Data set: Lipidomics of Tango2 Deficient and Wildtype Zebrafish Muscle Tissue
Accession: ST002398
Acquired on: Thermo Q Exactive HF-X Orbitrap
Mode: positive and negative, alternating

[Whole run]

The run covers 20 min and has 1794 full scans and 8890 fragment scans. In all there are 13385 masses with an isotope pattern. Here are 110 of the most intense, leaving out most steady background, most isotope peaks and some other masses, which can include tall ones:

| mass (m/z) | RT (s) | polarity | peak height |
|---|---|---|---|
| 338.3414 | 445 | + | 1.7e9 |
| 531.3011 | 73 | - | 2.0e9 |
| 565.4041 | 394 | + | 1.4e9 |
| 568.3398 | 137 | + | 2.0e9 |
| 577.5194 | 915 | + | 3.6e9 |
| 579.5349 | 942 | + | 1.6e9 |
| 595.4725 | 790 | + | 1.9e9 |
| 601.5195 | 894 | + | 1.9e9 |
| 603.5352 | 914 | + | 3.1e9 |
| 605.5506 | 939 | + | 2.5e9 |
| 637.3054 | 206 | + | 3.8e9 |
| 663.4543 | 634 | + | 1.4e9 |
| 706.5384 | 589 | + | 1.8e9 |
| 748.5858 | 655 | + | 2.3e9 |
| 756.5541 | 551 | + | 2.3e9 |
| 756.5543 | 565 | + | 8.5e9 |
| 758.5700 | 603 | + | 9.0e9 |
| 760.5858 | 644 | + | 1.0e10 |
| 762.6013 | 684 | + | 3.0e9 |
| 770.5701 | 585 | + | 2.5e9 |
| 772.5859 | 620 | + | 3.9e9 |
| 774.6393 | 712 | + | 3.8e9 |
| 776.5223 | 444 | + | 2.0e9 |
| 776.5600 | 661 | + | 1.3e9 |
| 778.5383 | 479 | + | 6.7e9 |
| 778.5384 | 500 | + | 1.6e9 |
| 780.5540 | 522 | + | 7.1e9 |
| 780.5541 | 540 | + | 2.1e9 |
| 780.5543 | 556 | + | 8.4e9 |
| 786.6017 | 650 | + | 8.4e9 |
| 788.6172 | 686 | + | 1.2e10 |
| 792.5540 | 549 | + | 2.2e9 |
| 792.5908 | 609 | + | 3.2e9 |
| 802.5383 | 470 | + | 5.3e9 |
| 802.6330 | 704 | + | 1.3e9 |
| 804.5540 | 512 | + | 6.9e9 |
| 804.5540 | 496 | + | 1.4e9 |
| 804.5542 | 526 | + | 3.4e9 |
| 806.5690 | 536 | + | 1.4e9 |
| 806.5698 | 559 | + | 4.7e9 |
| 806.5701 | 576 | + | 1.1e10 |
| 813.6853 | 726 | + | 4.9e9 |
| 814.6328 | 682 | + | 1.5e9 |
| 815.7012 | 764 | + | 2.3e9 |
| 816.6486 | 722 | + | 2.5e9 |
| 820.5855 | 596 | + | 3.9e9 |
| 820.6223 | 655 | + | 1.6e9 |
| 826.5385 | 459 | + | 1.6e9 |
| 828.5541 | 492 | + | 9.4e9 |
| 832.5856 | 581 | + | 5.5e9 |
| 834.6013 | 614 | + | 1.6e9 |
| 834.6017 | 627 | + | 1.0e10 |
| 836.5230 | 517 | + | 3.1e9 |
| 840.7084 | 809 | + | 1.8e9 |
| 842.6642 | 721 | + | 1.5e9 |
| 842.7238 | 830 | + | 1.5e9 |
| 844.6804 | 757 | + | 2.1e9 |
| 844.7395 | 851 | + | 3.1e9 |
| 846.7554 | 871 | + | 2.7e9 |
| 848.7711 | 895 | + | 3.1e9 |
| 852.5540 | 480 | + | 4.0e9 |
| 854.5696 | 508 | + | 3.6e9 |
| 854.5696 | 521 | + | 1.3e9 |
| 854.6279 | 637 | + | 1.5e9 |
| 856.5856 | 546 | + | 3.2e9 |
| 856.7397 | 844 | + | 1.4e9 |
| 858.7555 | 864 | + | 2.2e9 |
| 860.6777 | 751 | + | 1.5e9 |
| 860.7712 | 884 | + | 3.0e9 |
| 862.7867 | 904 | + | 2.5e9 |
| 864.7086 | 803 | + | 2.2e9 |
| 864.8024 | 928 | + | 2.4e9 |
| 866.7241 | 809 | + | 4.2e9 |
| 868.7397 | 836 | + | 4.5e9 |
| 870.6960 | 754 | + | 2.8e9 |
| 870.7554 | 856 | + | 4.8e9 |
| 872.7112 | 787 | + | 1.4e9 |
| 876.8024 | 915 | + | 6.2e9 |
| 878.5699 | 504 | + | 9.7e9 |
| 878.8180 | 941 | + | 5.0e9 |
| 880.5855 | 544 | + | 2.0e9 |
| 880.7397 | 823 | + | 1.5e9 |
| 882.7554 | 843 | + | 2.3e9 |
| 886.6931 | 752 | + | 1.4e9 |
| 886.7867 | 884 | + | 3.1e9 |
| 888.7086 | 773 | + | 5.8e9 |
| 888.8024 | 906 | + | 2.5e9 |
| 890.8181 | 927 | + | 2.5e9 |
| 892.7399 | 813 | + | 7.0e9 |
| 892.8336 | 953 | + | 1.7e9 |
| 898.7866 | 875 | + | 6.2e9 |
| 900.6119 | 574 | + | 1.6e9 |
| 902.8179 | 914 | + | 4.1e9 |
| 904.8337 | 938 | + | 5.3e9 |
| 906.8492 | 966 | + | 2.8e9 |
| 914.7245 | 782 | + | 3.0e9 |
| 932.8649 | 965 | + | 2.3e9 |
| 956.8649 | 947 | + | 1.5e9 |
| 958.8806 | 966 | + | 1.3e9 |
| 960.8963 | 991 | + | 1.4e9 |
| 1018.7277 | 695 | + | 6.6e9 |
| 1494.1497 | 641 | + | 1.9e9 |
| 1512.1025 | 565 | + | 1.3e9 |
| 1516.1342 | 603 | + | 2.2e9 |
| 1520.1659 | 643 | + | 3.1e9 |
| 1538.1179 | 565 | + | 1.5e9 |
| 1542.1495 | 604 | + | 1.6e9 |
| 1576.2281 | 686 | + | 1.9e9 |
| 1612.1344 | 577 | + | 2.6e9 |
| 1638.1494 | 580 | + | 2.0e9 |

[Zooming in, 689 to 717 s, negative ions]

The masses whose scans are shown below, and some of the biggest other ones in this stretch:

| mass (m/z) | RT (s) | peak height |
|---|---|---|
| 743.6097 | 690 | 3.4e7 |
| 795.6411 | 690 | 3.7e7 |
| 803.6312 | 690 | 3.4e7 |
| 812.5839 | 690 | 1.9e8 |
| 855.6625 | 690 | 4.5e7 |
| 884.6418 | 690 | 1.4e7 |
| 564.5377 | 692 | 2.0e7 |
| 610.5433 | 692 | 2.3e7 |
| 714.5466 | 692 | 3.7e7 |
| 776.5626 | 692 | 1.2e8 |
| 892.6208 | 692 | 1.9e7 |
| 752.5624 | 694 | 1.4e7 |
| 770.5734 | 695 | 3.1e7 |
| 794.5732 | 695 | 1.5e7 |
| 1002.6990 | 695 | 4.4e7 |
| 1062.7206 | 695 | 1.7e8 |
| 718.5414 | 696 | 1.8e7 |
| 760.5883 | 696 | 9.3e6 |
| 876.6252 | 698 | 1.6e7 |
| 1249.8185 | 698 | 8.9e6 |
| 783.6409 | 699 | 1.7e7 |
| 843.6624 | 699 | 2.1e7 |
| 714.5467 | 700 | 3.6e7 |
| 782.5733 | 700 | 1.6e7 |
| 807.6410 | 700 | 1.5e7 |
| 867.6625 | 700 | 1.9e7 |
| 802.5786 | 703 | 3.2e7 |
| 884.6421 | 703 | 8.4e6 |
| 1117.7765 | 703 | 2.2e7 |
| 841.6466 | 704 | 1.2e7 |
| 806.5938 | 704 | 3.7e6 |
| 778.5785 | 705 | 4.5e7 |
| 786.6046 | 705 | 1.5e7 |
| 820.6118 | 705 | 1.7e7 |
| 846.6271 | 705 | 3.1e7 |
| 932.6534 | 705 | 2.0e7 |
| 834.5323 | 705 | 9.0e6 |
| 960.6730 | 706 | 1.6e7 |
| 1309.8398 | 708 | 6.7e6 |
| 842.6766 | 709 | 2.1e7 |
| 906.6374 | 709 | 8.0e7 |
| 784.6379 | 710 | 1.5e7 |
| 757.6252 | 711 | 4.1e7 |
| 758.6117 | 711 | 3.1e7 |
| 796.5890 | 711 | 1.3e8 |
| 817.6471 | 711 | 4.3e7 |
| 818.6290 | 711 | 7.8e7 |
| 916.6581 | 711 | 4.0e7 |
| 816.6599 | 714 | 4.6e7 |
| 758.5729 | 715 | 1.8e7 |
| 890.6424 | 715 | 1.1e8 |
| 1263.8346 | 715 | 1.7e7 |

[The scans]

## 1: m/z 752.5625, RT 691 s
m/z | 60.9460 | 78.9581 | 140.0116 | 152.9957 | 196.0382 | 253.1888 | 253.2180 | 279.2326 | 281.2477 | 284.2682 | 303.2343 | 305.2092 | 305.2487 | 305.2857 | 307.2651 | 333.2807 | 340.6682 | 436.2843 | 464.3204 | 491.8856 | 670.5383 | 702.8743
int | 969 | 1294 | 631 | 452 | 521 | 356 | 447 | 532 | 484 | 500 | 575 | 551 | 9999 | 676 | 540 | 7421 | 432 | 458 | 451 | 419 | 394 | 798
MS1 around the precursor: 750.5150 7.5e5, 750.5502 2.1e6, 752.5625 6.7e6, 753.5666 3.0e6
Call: C43H79NO7P-; most likely C43H80NO7P as [M-H]-. No structure assigned. Confidence 0.92.
Peaks:
  436.2843 C21H43NO6P-
  333.2807 C22H37O2-
  307.2651 C20H35O2-
  305.2857 C21H37O-
  305.2487 C20H33O2-
  303.2343 C20H31O2-
  253.2180 C16H29O2-
  196.0382 C5H11NO5P-
  152.9957 C3H6O5P-
  140.0116 C2H7NO4P-

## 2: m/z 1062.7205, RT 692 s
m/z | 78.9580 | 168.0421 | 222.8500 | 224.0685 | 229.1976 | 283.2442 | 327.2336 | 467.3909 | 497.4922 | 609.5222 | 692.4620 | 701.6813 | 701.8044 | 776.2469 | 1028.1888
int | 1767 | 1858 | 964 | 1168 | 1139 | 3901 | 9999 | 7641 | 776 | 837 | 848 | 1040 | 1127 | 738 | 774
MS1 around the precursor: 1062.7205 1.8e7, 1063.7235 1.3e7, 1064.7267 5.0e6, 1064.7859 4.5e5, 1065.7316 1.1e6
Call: Lipid PC 54:12 (C62H100NO8P, [M+HCOO]-); chains and positions are not fixed. Confidence 0.91.
Peaks:
  327.2336 C22H31O2-
  283.2442 C21H31-
  229.1976 C17H25-

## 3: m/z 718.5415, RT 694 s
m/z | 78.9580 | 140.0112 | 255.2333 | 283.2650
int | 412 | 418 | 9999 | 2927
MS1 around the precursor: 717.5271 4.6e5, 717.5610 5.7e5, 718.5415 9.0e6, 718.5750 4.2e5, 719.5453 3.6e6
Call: Fragments are those of a phosphatidylethanolamine. Mass fits PE 16:0_18:0, C39H78NO8P, as [M-H]-.
Peaks:
  283.2650 C18H35O2-
  255.2333 C16H31O2-

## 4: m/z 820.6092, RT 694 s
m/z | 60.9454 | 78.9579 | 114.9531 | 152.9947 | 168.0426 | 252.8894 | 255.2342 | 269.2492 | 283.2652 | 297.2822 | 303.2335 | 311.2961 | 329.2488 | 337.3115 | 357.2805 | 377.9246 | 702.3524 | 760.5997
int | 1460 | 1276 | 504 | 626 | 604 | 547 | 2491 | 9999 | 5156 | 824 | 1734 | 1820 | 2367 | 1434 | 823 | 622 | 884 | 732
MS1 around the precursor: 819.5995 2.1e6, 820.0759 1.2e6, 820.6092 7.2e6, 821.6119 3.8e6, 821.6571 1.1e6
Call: Best ion formula, uncertain: C44H87NO10P-. Confidence 0.79.
Peaks:
  357.2805 C24H37O2-
  337.3115 C22H41O2-
  329.2488 C22H33O2-
  311.2961 C20H39O2-
  303.2335 C20H31O2-
  297.2822 C19H37O2-
  283.2652 C18H35O2-
  269.2492 C17H33O2-
  255.2342 C16H31O2-

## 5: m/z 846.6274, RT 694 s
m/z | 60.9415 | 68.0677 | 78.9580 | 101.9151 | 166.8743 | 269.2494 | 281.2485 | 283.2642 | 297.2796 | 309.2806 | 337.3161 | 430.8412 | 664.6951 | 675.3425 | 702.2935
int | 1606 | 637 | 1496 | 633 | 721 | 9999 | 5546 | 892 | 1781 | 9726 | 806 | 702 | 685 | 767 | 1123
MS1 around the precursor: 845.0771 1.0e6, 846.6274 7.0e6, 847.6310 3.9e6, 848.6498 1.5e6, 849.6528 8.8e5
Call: Best ion formula, uncertain: C46H89NO10P-. Confidence 0.88. Class: Glycerophospholipids. A better scan would help confirm this.
Peaks:
  309.2806 C20H37O2-
  269.2494 C17H33O2-

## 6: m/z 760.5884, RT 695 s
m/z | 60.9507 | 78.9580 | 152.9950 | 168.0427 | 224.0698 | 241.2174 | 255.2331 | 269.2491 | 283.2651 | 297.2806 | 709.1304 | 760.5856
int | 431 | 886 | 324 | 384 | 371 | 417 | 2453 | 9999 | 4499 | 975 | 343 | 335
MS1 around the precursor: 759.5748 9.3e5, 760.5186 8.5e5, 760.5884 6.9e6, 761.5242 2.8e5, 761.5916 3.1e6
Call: C42H83NO8P-; most likely C42H84NO8P as [M-H]-. No structure assigned. Confidence 0.92. Class: Glycerophospholipids.
Peaks:
  760.5856 precursor
  297.2806 C19H37O2-
  283.2651 C18H35O2-
  269.2491 C17H33O2-
  255.2331 C16H31O2-
  241.2174 C15H29O2-

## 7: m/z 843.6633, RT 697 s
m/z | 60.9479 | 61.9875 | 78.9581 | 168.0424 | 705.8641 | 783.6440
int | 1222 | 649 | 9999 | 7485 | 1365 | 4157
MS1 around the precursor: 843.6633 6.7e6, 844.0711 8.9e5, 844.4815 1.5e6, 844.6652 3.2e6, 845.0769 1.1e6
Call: Composition C47H92N2O8P-; not identified further.

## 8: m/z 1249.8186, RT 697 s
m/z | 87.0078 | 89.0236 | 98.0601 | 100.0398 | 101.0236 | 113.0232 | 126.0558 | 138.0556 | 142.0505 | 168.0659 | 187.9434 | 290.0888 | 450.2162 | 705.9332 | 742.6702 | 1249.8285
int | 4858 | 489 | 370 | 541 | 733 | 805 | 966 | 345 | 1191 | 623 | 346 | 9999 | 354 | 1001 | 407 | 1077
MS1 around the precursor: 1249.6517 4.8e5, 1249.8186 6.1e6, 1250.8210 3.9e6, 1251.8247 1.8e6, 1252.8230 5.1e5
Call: Best ion formula, uncertain: C64H117N2O21-. This ion alone may not settle the call. Confidence 0.64.
Peaks:
  1249.8285 precursor
  290.0888 C11H16NO8-
  126.0558 C6H8NO2-

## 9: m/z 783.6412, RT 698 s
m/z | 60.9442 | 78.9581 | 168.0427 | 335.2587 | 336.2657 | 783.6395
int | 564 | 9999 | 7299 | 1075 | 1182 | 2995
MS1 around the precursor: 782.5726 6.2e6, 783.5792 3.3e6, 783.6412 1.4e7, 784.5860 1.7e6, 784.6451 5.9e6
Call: Elutes with scan 7, which has this ion among its fragments, so it may be a piece broken off in the ion source. Going by this scan only: Best ion formula, uncertain: C45H88N2O6P-. This ion alone may not settle the call.

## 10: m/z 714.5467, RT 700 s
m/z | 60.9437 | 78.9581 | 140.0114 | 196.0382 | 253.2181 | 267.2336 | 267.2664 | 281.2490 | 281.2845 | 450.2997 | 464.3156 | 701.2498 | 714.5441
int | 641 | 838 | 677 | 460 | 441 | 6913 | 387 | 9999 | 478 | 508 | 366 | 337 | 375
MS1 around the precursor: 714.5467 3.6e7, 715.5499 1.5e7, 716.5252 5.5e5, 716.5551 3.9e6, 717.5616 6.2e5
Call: C40H77NO7P-; most likely C40H78NO7P as [M-H]-. No structure assigned. Confidence 0.97.
Peaks:
  714.5441 precursor
  450.2997 C22H45NO6P-
  281.2490 C18H33O2-
  267.2336 C17H31O2-
  253.2181 C16H29O2-
  196.0382 C5H11NO5P-

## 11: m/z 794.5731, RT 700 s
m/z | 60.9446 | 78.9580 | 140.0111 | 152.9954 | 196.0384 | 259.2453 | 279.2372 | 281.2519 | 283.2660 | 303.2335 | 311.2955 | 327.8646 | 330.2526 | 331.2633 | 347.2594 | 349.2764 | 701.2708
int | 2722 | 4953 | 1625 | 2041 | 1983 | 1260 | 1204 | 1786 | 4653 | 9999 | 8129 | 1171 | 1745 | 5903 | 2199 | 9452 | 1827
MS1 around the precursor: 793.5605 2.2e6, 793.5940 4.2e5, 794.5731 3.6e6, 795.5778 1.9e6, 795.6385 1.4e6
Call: PE 20:0_20:4, C45H82NO8P, [M-H]-; phosphatidylethanolamine by its class-specific fragments. Chain lengths come from the fragments; sn-positions and double-bond positions are open.
Peaks:
  349.2764 C22H37O3-
  347.2594 C22H35O3-
  303.2335 C20H31O2-
  283.2660 C18H35O2-
  259.2453 C19H31-
  196.0384 C5H11NO5P-

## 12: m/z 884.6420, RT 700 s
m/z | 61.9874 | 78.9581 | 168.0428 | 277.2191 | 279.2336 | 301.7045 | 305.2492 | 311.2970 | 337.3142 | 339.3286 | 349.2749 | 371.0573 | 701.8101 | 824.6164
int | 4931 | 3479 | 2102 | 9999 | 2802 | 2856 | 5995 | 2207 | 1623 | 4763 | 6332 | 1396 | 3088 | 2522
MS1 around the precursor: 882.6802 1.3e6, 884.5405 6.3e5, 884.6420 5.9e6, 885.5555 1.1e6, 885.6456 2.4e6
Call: Level 3: PC 40:3 | C48H90NO8P | [M+HCOO]-.
Peaks:
  339.3286 C22H43O2-
  337.3142 C22H41O2-
  311.2970 C20H39O2-
  305.2492 C20H33O2-
  279.2336 C18H31O2-
  277.2191 C18H29O2-
  168.0428 C8H8O4-•

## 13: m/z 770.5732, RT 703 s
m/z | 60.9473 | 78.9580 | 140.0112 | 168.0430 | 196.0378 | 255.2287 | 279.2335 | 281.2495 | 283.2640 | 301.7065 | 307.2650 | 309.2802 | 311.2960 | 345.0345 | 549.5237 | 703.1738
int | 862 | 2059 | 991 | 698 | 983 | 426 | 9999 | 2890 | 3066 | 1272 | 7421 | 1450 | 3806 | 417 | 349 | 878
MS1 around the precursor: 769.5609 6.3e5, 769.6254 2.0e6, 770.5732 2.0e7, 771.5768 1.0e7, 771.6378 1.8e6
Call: phosphatidylethanolamine; PE 38:2; C43H82NO8P; [M-H]-.
Peaks:
  311.2960 C20H39O2-
  309.2802 C20H37O2-
  307.2650 C20H35O2-
  281.2495 C18H33O2-
  279.2335 C18H31O2-
  168.0430 C4H11NO4P-

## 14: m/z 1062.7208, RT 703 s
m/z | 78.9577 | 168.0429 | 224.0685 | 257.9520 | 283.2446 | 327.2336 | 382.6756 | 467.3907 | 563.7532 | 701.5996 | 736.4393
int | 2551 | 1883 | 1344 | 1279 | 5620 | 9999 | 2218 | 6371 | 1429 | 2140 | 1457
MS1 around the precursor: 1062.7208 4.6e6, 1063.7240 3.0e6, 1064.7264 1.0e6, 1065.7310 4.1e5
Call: Lipid PC 54:12 (C62H100NO8P, [M+HCOO]-); chains and positions are not fixed. Confidence 0.90.
Peaks:
  736.4393 C43H63NO7P-
  283.2446 C21H31-
  168.0429 C4H11NO4P-

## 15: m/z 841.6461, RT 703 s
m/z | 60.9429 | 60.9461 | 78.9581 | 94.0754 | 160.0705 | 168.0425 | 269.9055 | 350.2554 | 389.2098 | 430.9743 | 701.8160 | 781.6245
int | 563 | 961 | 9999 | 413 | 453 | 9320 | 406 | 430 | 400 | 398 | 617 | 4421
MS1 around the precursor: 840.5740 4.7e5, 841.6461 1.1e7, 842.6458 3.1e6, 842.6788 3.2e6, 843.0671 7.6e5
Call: Precursor ion composition C47H90N2O8P-; no structure assigned.
Peaks:
  781.6245 C45H86N2O6P- loss of C2H4O2
  389.2098 C21H29N2O5-

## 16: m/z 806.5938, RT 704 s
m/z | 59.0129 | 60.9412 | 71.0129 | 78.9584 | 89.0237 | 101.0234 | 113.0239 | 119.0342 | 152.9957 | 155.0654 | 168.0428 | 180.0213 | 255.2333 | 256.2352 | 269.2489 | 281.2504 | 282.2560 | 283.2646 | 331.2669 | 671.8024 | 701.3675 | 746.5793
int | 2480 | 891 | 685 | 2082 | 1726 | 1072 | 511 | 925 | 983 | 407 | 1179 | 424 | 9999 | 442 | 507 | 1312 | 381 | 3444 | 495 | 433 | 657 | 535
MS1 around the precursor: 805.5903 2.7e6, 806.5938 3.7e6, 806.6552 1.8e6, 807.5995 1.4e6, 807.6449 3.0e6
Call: The fragments point to phosphatidylcholine: PC 16:0_18:0, C42H84NO8P, [M+HCOO]-.
Peaks:
  331.2669 C22H35O2-
  283.2646 C18H35O2-
  281.2504 C18H33O2-
  269.2489 C17H33O2-
  255.2333 C16H31O2-
  168.0428 C8H8O4-•
  152.9957 C3H6O5P-

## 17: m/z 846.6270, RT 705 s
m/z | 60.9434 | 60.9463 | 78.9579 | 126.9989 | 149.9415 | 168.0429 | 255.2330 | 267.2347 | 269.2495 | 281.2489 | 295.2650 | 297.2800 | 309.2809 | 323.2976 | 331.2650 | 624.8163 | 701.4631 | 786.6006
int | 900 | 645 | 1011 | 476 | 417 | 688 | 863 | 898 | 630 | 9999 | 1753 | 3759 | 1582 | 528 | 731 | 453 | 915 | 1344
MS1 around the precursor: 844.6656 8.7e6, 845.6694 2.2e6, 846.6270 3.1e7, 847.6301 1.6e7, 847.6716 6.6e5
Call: phosphatidylcholine; PC 18:1_19:0; C45H88NO8P; [M+HCOO]-.
Peaks:
  331.2650 C22H35O2-
  323.2976 C21H39O2-
  309.2809 C20H37O2-
  297.2800 C19H37O2-
  295.2650 C19H35O2-
  281.2489 C18H33O2-
  269.2495 C17H33O2-
  267.2347 C17H31O2-
  255.2330 C16H31O2-
  168.0429 C4H11NO4P-

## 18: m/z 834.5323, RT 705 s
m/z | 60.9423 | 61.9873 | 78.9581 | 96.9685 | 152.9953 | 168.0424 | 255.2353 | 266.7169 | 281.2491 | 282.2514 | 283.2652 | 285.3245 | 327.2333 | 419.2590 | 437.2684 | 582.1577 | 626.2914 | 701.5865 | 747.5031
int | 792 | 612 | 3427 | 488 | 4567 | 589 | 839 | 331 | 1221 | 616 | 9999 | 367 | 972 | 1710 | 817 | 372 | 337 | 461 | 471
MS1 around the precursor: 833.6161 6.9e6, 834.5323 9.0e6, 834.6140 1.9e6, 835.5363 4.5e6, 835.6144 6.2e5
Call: Lipid PS 40:6 (C46H78NO10P, [M-H]-); chains and positions are not fixed. A better scan would help confirm this. Confidence 0.90.
Peaks:
  437.2684 C21H42O7P-
  419.2590 C21H40O6P-
  283.2652 C18H35O2-
  281.2491 C18H33O2-

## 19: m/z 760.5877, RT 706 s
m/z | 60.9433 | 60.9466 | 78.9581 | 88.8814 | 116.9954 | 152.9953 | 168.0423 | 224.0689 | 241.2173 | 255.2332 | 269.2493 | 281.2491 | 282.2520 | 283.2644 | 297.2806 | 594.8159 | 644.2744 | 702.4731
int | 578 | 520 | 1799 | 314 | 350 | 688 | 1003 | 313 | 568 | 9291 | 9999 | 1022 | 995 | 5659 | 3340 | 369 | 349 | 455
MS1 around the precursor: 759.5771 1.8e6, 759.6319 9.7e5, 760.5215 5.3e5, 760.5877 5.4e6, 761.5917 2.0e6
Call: C42H83NO8P-; most likely C42H84NO8P as [M-H]-. No structure assigned. Confidence 0.92. Class: Glycerophospholipids.
Peaks:
  297.2806 C19H37O2-
  283.2644 C18H35O2-
  281.2491 C18H33O2-
  269.2493 C17H33O2-
  255.2332 C16H31O2-

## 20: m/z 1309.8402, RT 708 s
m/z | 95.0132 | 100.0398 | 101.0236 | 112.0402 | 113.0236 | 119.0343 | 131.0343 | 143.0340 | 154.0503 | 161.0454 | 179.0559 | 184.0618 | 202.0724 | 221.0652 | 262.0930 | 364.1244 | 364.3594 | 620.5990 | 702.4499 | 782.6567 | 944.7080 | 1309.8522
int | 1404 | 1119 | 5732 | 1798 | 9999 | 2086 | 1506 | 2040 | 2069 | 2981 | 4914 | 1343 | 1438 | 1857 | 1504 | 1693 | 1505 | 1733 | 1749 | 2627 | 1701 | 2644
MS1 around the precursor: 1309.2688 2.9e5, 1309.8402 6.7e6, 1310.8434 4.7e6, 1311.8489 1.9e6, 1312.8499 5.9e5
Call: Composition C66H121N2O23-; not identified further.

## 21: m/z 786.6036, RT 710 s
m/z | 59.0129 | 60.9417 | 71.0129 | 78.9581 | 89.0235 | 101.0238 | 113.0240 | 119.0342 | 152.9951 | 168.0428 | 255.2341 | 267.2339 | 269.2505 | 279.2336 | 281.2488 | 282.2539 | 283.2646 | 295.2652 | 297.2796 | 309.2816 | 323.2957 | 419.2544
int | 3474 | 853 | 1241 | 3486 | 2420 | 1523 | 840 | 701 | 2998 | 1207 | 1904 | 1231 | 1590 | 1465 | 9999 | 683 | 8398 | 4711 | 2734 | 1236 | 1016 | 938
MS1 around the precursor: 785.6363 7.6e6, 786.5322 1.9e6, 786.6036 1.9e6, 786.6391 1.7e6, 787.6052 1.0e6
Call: Best ion formula, uncertain: C44H85NO8P-. Confidence 0.66. Class: Glycerophospholipids. The spectrum may be mixed.
Peaks:
  323.2957 C21H39O2-
  309.2816 C20H37O2-
  295.2652 C19H35O2-
  283.2646 C18H35O2-
  281.2488 C18H33O2-
  279.2336 C18H31O2-
  269.2505 C17H33O2-
  267.2339 C17H31O2-
  255.2341 C16H31O2-
  168.0428 C8H8O4-•
  113.0240 C5H5O3-

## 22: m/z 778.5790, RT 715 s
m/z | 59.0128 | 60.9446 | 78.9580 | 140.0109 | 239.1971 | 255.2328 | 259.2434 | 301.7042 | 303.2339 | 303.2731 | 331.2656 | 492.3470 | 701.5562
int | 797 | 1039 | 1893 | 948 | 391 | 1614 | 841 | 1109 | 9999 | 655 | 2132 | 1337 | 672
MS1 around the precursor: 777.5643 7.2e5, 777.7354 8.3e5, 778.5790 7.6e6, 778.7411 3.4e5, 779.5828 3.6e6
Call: C45H81NO7P-; most likely C45H82NO7P as [M-H]-. No structure assigned. A better scan would help confirm this. Confidence 0.92.
Peaks:
  492.3470 C25H51NO6P-
  331.2656 C22H35O2-
  303.2339 C20H31O2-
  259.2434 C19H31-

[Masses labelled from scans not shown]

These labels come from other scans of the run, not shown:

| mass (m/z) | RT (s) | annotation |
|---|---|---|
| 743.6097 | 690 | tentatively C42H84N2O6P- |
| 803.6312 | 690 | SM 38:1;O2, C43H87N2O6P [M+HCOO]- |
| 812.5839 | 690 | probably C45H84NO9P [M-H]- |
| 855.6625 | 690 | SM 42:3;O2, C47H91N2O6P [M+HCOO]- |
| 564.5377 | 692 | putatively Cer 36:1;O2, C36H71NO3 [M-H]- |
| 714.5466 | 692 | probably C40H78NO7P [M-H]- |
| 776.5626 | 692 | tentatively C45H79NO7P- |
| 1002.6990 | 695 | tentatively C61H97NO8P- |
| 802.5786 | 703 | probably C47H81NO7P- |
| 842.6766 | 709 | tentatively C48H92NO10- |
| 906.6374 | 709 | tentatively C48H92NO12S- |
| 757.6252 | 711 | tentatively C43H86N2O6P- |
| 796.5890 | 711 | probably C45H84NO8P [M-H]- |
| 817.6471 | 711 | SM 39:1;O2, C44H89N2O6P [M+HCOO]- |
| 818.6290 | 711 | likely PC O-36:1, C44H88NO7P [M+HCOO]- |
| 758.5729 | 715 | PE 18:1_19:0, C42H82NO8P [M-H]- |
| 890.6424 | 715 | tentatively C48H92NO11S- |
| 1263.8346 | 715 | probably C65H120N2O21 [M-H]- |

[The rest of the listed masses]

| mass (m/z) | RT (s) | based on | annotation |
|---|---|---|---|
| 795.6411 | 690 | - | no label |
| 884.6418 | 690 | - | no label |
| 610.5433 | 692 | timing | probably [M+HCOO]- of the molecule that gives 564.5377 (putatively Cer 36:1;O2) |
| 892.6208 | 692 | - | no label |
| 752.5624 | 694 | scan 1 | probably C43H80NO7P [M-H]- |
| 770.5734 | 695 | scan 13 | PE 38:2, C43H82NO8P [M-H]- |
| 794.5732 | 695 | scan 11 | PE 20:0_20:4, C45H82NO8P [M-H]- |
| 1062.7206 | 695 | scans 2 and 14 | PC 54:12, C62H100NO8P [M+HCOO]- |
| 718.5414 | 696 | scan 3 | PE 16:0_18:0, C39H78NO8P [M-H]- |
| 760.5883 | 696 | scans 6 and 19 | probably C42H84NO8P [M-H]- |
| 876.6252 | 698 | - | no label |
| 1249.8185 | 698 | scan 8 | tentatively C64H117N2O21- |
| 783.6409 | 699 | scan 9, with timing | C45H88N2O6P-, probably an in-source fragment of the molecule that gives 843.6624 (C47H92N2O8P-) |
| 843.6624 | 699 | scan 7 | probably C47H92N2O8P- |
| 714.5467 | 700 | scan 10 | probably C40H78NO7P [M-H]- |
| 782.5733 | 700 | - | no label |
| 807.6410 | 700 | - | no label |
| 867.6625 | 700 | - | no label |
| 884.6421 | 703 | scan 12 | PC 40:3, C48H90NO8P [M+HCOO]- |
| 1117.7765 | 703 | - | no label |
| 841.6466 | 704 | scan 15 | C47H90N2O8P- |
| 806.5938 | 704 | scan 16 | PC 16:0_18:0, C42H84NO8P [M+HCOO]- |
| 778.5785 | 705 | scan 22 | probably C45H82NO7P [M-H]- |
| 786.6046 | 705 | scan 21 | tentatively C44H85NO8P- (the spectrum may be mixed) |
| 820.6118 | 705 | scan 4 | tentatively C44H87NO10P- |
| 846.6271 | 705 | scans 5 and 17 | PC 18:1_19:0, C45H88NO8P [M+HCOO]- |
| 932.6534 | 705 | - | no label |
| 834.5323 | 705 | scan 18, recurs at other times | likely PS 40:6, C46H78NO10P [M-H]- (perhaps background, or a peak's tail) |
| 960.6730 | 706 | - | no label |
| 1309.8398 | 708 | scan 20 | probably C66H121N2O23- |
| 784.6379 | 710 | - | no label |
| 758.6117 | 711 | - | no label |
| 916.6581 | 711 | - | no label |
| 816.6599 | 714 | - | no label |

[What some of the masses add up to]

- At 692 s, 2 masses probably come from one molecule, putatively Cer 36:1;O2 (C36H71NO3): 564.5377 [M-H]- and 610.5433 [M+HCOO]-.